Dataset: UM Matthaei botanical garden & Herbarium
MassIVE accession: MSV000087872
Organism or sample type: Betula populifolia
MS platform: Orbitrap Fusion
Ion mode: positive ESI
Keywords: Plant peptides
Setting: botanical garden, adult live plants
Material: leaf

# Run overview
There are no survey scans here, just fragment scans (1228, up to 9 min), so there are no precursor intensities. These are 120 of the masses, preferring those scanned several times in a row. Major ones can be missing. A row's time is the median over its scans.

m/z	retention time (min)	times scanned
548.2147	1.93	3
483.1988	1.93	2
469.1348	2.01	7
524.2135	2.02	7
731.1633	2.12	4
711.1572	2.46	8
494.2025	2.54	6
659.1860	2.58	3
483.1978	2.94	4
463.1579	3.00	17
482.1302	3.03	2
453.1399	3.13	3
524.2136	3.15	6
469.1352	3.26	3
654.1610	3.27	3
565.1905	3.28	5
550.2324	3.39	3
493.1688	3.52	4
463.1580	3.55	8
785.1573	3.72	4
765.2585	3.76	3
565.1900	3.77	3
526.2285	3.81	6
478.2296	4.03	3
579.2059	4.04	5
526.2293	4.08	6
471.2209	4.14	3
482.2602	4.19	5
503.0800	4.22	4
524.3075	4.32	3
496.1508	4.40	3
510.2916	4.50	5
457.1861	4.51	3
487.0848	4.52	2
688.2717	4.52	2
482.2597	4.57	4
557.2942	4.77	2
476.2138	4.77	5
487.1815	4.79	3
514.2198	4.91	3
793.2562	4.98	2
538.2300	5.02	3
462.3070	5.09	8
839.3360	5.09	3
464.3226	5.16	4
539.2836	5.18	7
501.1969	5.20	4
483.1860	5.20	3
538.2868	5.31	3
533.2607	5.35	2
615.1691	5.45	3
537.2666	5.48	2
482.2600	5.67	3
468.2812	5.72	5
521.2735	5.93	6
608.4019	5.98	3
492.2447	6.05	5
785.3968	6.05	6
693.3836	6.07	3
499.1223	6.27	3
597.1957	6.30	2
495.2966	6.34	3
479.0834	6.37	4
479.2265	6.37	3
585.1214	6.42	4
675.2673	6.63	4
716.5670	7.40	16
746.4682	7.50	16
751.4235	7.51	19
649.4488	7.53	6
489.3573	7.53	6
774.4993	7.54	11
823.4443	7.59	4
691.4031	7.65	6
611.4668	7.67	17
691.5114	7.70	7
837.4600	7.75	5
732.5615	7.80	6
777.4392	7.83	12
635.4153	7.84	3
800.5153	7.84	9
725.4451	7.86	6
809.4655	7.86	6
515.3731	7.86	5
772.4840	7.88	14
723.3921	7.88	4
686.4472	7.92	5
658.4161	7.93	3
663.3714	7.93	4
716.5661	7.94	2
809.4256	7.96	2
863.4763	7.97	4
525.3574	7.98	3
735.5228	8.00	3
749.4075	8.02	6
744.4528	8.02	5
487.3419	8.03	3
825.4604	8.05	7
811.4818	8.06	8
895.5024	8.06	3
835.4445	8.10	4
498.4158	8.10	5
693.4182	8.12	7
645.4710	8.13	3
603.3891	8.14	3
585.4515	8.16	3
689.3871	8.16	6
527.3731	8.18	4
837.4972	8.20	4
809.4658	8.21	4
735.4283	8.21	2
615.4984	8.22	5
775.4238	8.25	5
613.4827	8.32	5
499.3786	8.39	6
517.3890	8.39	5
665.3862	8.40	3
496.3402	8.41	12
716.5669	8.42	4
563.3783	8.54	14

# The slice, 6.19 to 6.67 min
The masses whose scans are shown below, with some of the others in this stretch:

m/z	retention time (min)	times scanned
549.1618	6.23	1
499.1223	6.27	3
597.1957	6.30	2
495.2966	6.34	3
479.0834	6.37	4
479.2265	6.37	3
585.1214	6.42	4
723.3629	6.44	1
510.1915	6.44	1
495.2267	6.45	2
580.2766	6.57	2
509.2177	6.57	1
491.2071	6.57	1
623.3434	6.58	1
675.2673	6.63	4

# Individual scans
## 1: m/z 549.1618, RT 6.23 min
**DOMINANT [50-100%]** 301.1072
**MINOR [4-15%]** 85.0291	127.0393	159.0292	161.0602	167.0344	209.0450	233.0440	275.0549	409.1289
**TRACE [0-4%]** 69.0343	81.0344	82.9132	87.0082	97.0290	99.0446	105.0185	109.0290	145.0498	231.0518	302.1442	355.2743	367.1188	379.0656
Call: Likely formula C26H28O13 ([M+H]+, ion C26H29O13+).
Annotated peaks: m/z 409.1289 C23H21O7+ (C3H8O6 lost); m/z 301.1072 C17H17O5+; m/z 275.0549 C14H11O6+; m/z 233.0440 C12H9O5+; m/z 209.0450 C10H9O5+; m/z 167.0344 C8H7O4+; m/z 161.0602 C10H9O2+; m/z 159.0292 C6H7O5+; m/z 127.0393 C6H7O3+; m/z 85.0291 C4H5O2+
Possible structures for C26H28O13 [M+H]+ (probability): COc1ccc2c(c1OC)OC1c3ccc(OC4OC(COC(=O)CC(=O)O)C(O)C(O)C4O)cc3OCC21 (0.11); none of these (0.89)

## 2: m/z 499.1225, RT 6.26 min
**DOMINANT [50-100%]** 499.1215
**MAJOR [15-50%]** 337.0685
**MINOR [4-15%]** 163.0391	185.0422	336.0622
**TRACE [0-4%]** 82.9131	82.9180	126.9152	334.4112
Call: Likely formula C23H24O11 ([M+Na]+, ion C23H24NaO11+).
Annotated peaks: m/z 499.1215 C23H24NaO11+ precursor; m/z 337.0685 C17H14NaO6+ (C6H10O5 lost); m/z 336.0622 C17H13NaO6+•; m/z 185.0422 C6H10NaO5+; m/z 163.0391 C9H7O3+

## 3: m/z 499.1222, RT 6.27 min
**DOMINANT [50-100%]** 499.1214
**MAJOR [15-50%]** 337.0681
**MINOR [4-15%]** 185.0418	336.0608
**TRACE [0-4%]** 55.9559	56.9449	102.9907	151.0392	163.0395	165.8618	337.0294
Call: Likely formula C23H24O11 ([M+Na]+, ion C23H24NaO11+).
Annotated peaks: m/z 499.1214 C23H24NaO11+ precursor; m/z 337.0681 C17H14NaO6+ (C6H10O5 lost); m/z 336.0608 C17H13NaO6+•; m/z 185.0418 C6H10NaO5+; m/z 163.0395 C9H7O3+; m/z 151.0392 C8H7O3+

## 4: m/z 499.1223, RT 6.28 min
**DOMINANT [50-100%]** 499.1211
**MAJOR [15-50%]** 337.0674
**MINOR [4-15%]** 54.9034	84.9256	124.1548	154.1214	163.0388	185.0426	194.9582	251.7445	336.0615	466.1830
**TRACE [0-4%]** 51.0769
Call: Tentative composition C23H24NaO11+. This scan alone may not settle the call.
Annotated peaks: m/z 499.1211 C23H24NaO11+ precursor; m/z 337.0674 C17H14NaO6+ (C6H10O5 lost); m/z 336.0615 C17H13NaO6+•; m/z 185.0426 C6H10NaO5+; m/z 163.0388 C9H7O3+

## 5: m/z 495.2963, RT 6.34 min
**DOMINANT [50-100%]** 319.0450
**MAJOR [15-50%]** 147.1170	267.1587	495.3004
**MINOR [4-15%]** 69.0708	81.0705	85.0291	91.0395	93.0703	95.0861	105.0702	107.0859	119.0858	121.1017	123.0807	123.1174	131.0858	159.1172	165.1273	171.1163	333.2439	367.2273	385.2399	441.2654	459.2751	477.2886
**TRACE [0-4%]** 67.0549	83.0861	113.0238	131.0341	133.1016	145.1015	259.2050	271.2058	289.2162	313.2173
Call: Tentative composition C27H43O8+. This scan alone may not settle the call.

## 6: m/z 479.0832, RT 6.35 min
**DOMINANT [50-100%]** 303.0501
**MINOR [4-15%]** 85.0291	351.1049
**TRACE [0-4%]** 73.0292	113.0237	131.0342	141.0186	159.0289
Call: Level 2: Quercetin-3-O-glucuronide | C21H18O13 | [M+H]+ | c12c(O)cc(O)cc1oc(-c1ccc(O)c(O)c1)c(OC1OC(C(=O)O)C(O)C(O)C1O)c2=O No standard was run, so an isomer is possible. Belongs to Phenylpropanoids and polyketides > Flavonoids.
Annotated peaks: m/z 303.0501 C15H11O7+ (C6H8O6 lost); m/z 159.0289 C6H7O5+; m/z 141.0186 C6H5O4+; m/z 131.0342 C5H7O4+; m/z 113.0237 C5H5O3+; m/z 85.0291 C4H5O2+; m/z 73.0292 C3H5O2+

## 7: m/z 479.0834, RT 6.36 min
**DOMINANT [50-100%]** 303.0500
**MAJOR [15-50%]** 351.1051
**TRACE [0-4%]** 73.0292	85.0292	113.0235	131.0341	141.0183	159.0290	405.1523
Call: [M+H]+ of Quercetin-3-O-glucuronide (C21H18O13); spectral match. Oc1cc(-c2oc3cc(O)cc(O)c3c(=O)c2OC2OC(C(=O)O)C(O)C(O)C2O)ccc1O Isomers are not excluded. Belongs to Phenylpropanoids and polyketides > Flavonoids.
Annotated peaks: m/z 303.0500 C15H11O7+ (C6H8O6 lost); m/z 159.0290 C6H7O5+; m/z 141.0183 C6H5O4+; m/z 131.0341 C5H7O4+; m/z 113.0235 C5H5O3+; m/z 85.0292 C4H5O2+; m/z 73.0292 C3H5O2+

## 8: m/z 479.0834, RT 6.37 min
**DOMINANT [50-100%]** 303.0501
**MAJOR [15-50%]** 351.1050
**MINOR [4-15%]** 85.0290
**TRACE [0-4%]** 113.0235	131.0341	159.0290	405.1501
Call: C21H18O13, seen as [M+H]+. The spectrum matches Quercetin-3-O-glucuronide, O=C(O)C1OC(Oc2c(-c3ccc(O)c(O)c3)oc3cc(O)cc(O)c3c2=O)C(O)C(O)C1O (MSI level 2). Isomers are not excluded. (Phenylpropanoids and polyketides / Flavonoids).
Annotated peaks: m/z 303.0501 C15H11O7+ (C6H8O6 lost); m/z 159.0290 C6H7O5+; m/z 131.0341 C5H7O4+; m/z 113.0235 C5H5O3+; m/z 85.0290 C4H5O2+

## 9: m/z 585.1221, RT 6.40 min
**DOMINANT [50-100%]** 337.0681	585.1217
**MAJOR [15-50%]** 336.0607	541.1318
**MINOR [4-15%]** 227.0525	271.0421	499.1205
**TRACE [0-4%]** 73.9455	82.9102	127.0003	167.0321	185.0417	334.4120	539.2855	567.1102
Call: Likely formula C26H26O14 ([M+Na]+, ion C26H26NaO14+).
Annotated peaks: m/z 585.1217 C26H26NaO14+ precursor; m/z 541.1318 C25H26NaO12+ (CO2 lost); m/z 499.1205 C23H24NaO11+ (C3H2O3 lost); m/z 337.0681 C17H14NaO6+; m/z 336.0607 C17H13NaO6+•; m/z 271.0421 C9H12NaO8+; m/z 227.0525 C8H12NaO6+

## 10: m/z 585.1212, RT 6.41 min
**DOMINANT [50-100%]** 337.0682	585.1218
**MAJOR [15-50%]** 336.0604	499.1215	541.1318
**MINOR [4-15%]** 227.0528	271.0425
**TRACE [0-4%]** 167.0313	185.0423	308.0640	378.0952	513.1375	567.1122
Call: Likely formula C26H26O14 ([M+Na]+, ion C26H26NaO14+).
Annotated peaks: m/z 585.1218 C26H26NaO14+ precursor; m/z 541.1318 C25H26NaO12+ (CO2 lost); m/z 499.1215 C23H24NaO11+ (C3H2O3 lost); m/z 337.0682 C17H14NaO6+; m/z 336.0604 C17H13NaO6+•; m/z 271.0425 C9H12NaO8+; m/z 227.0528 C8H12NaO6+

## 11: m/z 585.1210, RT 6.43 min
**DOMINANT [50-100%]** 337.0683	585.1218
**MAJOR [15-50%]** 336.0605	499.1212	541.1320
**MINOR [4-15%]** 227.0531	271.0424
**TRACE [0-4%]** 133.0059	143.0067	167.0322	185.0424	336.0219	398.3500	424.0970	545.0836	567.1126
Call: Likely formula C26H26O14 ([M+Na]+, ion C26H26NaO14+).
Annotated peaks: m/z 585.1218 C26H26NaO14+ precursor; m/z 541.1320 C25H26NaO12+ (CO2 lost); m/z 499.1212 C23H24NaO11+ (C3H2O3 lost); m/z 337.0683 C17H14NaO6+; m/z 336.0605 C17H13NaO6+•; m/z 271.0424 C9H12NaO8+; m/z 227.0531 C8H12NaO6+

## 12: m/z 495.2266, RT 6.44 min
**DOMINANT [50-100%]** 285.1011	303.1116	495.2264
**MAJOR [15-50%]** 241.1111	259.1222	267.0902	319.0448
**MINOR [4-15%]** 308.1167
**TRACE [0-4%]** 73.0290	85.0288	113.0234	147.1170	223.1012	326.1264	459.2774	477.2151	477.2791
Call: Precursor ion composition C24H28FN8O3+; no structure assigned.
Annotated peaks: m/z 495.2264 C24H28FN8O3+ precursor; m/z 308.1167 C13H15FN5O3+ (C11H13N3 lost); m/z 285.1011 C12H10FN8+; m/z 267.0902 C11H12FN4O3+; m/z 241.1111 C10H14FN4O2+

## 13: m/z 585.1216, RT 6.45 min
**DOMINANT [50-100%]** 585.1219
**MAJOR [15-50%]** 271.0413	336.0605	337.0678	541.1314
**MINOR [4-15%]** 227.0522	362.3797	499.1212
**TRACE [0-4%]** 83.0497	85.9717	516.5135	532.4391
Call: Likely formula C26H26O14 ([M+Na]+, ion C26H26NaO14+).
Annotated peaks: m/z 585.1219 C26H26NaO14+ precursor; m/z 541.1314 C25H26NaO12+ (CO2 lost); m/z 499.1212 C23H24NaO11+ (C3H2O3 lost); m/z 337.0678 C17H14NaO6+; m/z 336.0605 C17H13NaO6+•; m/z 227.0522 C8H12NaO6+; m/z 83.0497 C5H7O+

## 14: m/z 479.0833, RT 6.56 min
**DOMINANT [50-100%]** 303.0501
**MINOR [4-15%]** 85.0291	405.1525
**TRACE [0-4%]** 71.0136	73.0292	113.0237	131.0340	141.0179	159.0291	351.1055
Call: C21H18O13, seen as [M+H]+. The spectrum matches Quercetin-3-O-glucuronide, O=C(O)C1OC(Oc2c(-c3ccc(O)c(O)c3)oc3cc(O)cc(O)c3c2=O)C(O)C(O)C1O (MSI level 2). Stereochemistry is not determined. (Flavonoids).
Annotated peaks: m/z 303.0501 C15H11O7+ (C6H8O6 lost); m/z 159.0291 C6H7O5+; m/z 141.0179 C6H5O4+; m/z 131.0340 C5H7O4+; m/z 113.0237 C5H5O3+; m/z 85.0291 C4H5O2+; m/z 73.0292 C3H5O2+; m/z 71.0136 C3H3O2+

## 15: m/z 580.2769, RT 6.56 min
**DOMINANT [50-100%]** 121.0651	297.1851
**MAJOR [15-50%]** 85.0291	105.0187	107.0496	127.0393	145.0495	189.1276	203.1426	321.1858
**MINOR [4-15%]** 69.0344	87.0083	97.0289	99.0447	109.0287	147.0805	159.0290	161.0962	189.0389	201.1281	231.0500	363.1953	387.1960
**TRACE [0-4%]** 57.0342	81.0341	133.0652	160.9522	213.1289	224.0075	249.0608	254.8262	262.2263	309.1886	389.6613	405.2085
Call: Likely formula C29H38O11 ([M+NH4]+, ion C29H42NO11+).
Annotated peaks: m/z 387.1960 C26H27O3+; m/z 321.1858 C22H25O2+; m/z 297.1851 C20H25O2+; m/z 231.0500 C9H11O7+; m/z 203.1426 C14H19O+; m/z 201.1281 C14H17O+; m/z 189.1276 C13H17O+; m/z 189.0389 C7H9O6+; m/z 161.0962 C11H13O+; m/z 159.0290 C6H7O5+; m/z 147.0805 C10H11O+; m/z 145.0495 C6H9O4+; m/z 127.0393 C6H7O3+; m/z 121.0651 C8H9O+; m/z 109.0287 C6H5O2+; m/z 107.0496 C7H7O+; m/z 105.0187 C3H5O4+; m/z 99.0447 C5H7O2+; m/z 97.0289 C5H5O2+; m/z 87.0083 C3H3O3+; m/z 85.0291 C4H5O2+; m/z 69.0344 C4H5O+

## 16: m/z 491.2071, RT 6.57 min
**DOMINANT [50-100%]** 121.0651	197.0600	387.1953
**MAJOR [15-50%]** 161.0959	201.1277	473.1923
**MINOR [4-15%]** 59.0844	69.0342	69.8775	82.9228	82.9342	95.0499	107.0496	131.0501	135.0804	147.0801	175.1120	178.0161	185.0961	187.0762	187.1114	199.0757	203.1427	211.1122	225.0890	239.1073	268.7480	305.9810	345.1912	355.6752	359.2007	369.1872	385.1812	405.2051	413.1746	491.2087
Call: Tentative composition C29H31O7+. Another ion of the same compound would help confirm this.
Annotated peaks: m/z 491.2087 C29H31O7+ precursor; m/z 413.1746 C27H25O4+ (C2H6O3 lost); m/z 405.2051 C26H29O4+ (C3H2O3 lost); m/z 387.1953 C26H27O3+ (C3H4O4 lost); m/z 385.1812 C26H25O3+ (C3H6O4 lost); m/z 369.1872 C26H25O2+ (C3H6O5 lost); m/z 359.2007 C25H27O2+ (C4H4O5 lost); m/z 239.1073 C16H15O2+; m/z 211.1122 C15H15O+; m/z 203.1427 C14H19O+; m/z 201.1277 C14H17O+; m/z 199.0757 C13H11O2+; m/z 197.0600 C13H9O2+; m/z 187.1114 C13H15O+; m/z 187.0762 C12H11O2+; m/z 185.0961 C13H13O+; m/z 175.1120 C12H15O+; m/z 161.0959 C11H13O+; m/z 147.0801 C10H11O+; m/z 135.0804 C9H11O+; m/z 131.0501 C9H7O+; m/z 121.0651 C8H9O+; m/z 107.0496 C7H7O+; m/z 95.0499 C6H7O+; m/z 69.0342 C4H5O+

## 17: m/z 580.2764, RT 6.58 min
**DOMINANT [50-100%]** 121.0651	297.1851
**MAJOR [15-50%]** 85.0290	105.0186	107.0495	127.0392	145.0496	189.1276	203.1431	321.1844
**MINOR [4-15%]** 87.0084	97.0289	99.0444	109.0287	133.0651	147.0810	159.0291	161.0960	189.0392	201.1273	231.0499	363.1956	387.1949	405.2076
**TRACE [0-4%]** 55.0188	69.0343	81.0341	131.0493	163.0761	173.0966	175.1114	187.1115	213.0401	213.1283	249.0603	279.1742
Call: Likely formula C29H38O11 ([M+NH4]+, ion C29H42NO11+).
Annotated peaks: m/z 405.2076 C26H29O4+; m/z 387.1949 C26H27O3+; m/z 321.1844 C22H25O2+; m/z 297.1851 C20H25O2+; m/z 231.0499 C9H11O7+; m/z 203.1431 C14H19O+; m/z 201.1273 C14H17O+; m/z 189.1276 C13H17O+; m/z 189.0392 C7H9O6+; m/z 161.0960 C11H13O+; m/z 159.0291 C6H7O5+; m/z 147.0810 C10H11O+; m/z 145.0496 C6H9O4+; m/z 133.0651 C9H9O+; m/z 127.0392 C6H7O3+; m/z 121.0651 C8H9O+; m/z 109.0287 C6H5O2+; m/z 107.0495 C7H7O+; m/z 105.0186 C3H5O4+; m/z 99.0444 C5H7O2+; m/z 97.0289 C5H5O2+; m/z 87.0084 C3H3O3+; m/z 85.0290 C4H5O2+

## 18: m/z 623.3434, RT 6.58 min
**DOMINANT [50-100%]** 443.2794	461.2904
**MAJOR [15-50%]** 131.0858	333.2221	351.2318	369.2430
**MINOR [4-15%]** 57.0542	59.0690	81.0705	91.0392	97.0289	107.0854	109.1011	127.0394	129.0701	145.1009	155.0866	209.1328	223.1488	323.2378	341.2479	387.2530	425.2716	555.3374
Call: Composition C33H51O11+; not identified further.
Annotated peaks: m/z 461.2904 C27H41O6+ (C6H10O5 lost); m/z 443.2794 C27H39O5+ (C6H12O6 lost); m/z 425.2716 C27H37O4+ (C6H14O7 lost); m/z 387.2530 C24H35O4+; m/z 369.2430 C24H33O3+; m/z 351.2318 C24H31O2+; m/z 341.2479 C23H33O2+; m/z 333.2221 C24H29O+; m/z 323.2378 C23H31O+; m/z 223.1488 C17H19+; m/z 209.1328 C16H17+; m/z 155.0866 C12H11+; m/z 145.1009 C11H13+; m/z 131.0858 C10H11+; m/z 129.0701 C10H9+; m/z 127.0394 C6H7O3+; m/z 109.1011 C8H13+; m/z 107.0854 C8H11+; m/z 97.0289 C5H5O2+; m/z 91.0392 C3H7O3+; m/z 81.0705 C6H9+

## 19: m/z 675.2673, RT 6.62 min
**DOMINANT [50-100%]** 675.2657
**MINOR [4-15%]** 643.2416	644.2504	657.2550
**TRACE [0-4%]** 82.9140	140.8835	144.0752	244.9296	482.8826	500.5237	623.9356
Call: Best formula C34H41F2N2O8P as [M+H]+; not identified further.
Annotated peaks: m/z 675.2657 C34H42F2N2O8P+ precursor; m/z 657.2550 C34H40F2N2O7P+ (H2O lost); m/z 644.2504 C33H39F2N2O7P+•; m/z 643.2416 C33H38F2N2O7P+ (CH4O lost); m/z 244.9296 C4F2O8P+

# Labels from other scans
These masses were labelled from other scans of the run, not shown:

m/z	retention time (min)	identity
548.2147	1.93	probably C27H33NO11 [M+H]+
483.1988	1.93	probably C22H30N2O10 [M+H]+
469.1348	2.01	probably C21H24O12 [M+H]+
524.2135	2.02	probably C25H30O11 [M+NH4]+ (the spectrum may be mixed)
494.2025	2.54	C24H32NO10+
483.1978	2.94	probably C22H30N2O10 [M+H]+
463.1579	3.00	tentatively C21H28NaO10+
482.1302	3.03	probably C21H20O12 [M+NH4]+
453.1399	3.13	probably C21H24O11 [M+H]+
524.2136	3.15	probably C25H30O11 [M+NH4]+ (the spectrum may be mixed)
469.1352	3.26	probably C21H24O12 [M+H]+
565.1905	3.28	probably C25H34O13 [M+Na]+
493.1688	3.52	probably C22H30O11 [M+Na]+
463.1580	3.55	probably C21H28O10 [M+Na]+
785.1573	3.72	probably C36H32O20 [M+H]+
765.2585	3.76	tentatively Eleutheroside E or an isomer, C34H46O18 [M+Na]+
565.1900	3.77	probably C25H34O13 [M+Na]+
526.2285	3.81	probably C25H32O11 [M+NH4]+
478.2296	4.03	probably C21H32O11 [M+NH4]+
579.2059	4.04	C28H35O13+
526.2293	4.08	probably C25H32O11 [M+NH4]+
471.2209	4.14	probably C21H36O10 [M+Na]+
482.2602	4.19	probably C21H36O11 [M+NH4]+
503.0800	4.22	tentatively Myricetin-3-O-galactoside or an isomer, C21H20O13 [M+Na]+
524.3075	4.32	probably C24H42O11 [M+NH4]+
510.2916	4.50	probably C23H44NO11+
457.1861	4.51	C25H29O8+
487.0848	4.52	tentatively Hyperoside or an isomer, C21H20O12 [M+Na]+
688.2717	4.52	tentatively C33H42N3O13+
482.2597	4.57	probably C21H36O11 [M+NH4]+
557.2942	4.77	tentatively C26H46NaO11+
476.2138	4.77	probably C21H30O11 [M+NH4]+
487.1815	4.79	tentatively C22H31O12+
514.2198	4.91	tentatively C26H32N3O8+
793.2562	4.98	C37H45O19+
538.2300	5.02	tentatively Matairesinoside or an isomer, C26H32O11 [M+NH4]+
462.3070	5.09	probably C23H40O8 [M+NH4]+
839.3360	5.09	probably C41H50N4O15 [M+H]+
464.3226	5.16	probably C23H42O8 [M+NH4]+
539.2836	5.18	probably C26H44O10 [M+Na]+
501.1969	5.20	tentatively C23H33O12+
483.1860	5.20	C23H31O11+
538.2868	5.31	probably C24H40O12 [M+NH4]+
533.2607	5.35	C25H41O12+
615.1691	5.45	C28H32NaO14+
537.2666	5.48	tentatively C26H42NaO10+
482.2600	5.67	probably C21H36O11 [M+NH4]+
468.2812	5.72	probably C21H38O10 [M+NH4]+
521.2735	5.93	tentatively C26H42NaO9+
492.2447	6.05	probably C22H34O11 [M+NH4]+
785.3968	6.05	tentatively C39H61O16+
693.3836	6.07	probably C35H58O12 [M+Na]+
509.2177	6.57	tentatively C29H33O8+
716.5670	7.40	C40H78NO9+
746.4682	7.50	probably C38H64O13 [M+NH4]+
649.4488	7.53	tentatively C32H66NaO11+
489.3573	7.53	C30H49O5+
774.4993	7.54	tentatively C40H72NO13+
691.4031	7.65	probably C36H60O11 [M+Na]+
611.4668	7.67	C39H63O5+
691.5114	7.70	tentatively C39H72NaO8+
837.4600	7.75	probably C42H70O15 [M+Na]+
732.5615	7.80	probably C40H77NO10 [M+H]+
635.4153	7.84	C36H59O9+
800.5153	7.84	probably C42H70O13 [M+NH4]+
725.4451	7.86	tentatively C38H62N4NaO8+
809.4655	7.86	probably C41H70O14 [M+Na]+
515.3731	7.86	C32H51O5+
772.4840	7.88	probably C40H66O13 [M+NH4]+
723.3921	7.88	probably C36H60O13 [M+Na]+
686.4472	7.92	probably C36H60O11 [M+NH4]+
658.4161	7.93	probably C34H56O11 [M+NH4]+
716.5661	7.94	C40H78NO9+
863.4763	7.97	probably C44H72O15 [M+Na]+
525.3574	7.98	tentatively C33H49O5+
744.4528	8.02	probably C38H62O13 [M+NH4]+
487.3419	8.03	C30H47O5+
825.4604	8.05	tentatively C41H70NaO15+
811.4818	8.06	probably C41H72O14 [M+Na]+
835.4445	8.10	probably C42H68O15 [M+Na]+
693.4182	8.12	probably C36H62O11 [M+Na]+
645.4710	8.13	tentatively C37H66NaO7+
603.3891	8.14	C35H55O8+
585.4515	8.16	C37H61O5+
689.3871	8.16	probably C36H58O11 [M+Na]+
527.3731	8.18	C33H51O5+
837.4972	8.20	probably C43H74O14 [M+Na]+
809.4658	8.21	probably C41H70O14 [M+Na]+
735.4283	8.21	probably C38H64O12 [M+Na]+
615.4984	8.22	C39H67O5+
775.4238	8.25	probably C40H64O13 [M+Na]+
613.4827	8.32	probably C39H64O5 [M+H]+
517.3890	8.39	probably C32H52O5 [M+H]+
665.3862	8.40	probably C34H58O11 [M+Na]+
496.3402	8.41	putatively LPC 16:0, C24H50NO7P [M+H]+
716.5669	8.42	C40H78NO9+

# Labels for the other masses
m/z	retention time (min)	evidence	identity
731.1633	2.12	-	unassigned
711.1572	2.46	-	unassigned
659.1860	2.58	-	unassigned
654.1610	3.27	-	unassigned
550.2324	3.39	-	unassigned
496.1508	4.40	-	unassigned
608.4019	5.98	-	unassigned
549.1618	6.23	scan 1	probably C26H28O13 [M+H]+
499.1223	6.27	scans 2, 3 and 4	probably C23H24O11 [M+Na]+
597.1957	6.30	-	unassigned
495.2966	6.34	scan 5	tentatively C27H43O8+
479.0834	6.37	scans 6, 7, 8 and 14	putatively Quercetin-3-O-glucuronide or an isomer, C21H18O13 [M+H]+
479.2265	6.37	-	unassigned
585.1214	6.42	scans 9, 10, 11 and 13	probably C26H26O14 [M+Na]+
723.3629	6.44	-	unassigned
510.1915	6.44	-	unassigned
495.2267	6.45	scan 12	C24H28FN8O3+
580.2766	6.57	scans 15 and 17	probably C29H38O11 [M+NH4]+
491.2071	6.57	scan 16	tentatively C29H31O7+
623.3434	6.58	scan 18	C33H51O11+
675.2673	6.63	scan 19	probably C34H41F2N2O8P [M+H]+
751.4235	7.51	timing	probably [M+Na]+ of the molecule that gives 746.4682 (C38H64O13)
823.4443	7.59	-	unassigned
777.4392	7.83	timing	probably [M+Na]+ of the molecule that gives 772.4840 (C40H66O13)
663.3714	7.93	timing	probably [M+Na]+ of the molecule that gives 658.4161 (C34H56O11)
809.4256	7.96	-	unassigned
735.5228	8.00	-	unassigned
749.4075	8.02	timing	probably [M+Na]+ of the molecule that gives 744.4528 (C38H62O13)
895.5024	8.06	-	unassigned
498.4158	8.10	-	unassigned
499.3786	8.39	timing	probably [M+H-H2O]+ of the molecule that gives 517.3890 (C32H52O5)
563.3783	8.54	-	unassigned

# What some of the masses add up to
- At 7.50 min, 2 masses probably come from one molecule, C38H64O13: 746.4682 [M+NH4]+ and 751.4235 [M+Na]+.
- At 7.88 min, 2 masses probably come from one molecule, C40H66O13: 772.4840 [M+NH4]+ and 777.4392 [M+Na]+.
- At 7.93 min, 2 masses probably come from one molecule, C34H56O11: 658.4161 [M+NH4]+ and 663.3714 [M+Na]+.
- At 8.02 min, 2 masses probably come from one molecule, C38H62O13: 744.4528 [M+NH4]+ and 749.4075 [M+Na]+.
- At 8.39 min, 2 masses probably come from one molecule, C32H52O5: 517.3890 [M+H]+ and 499.3786 [M+H-H2O]+.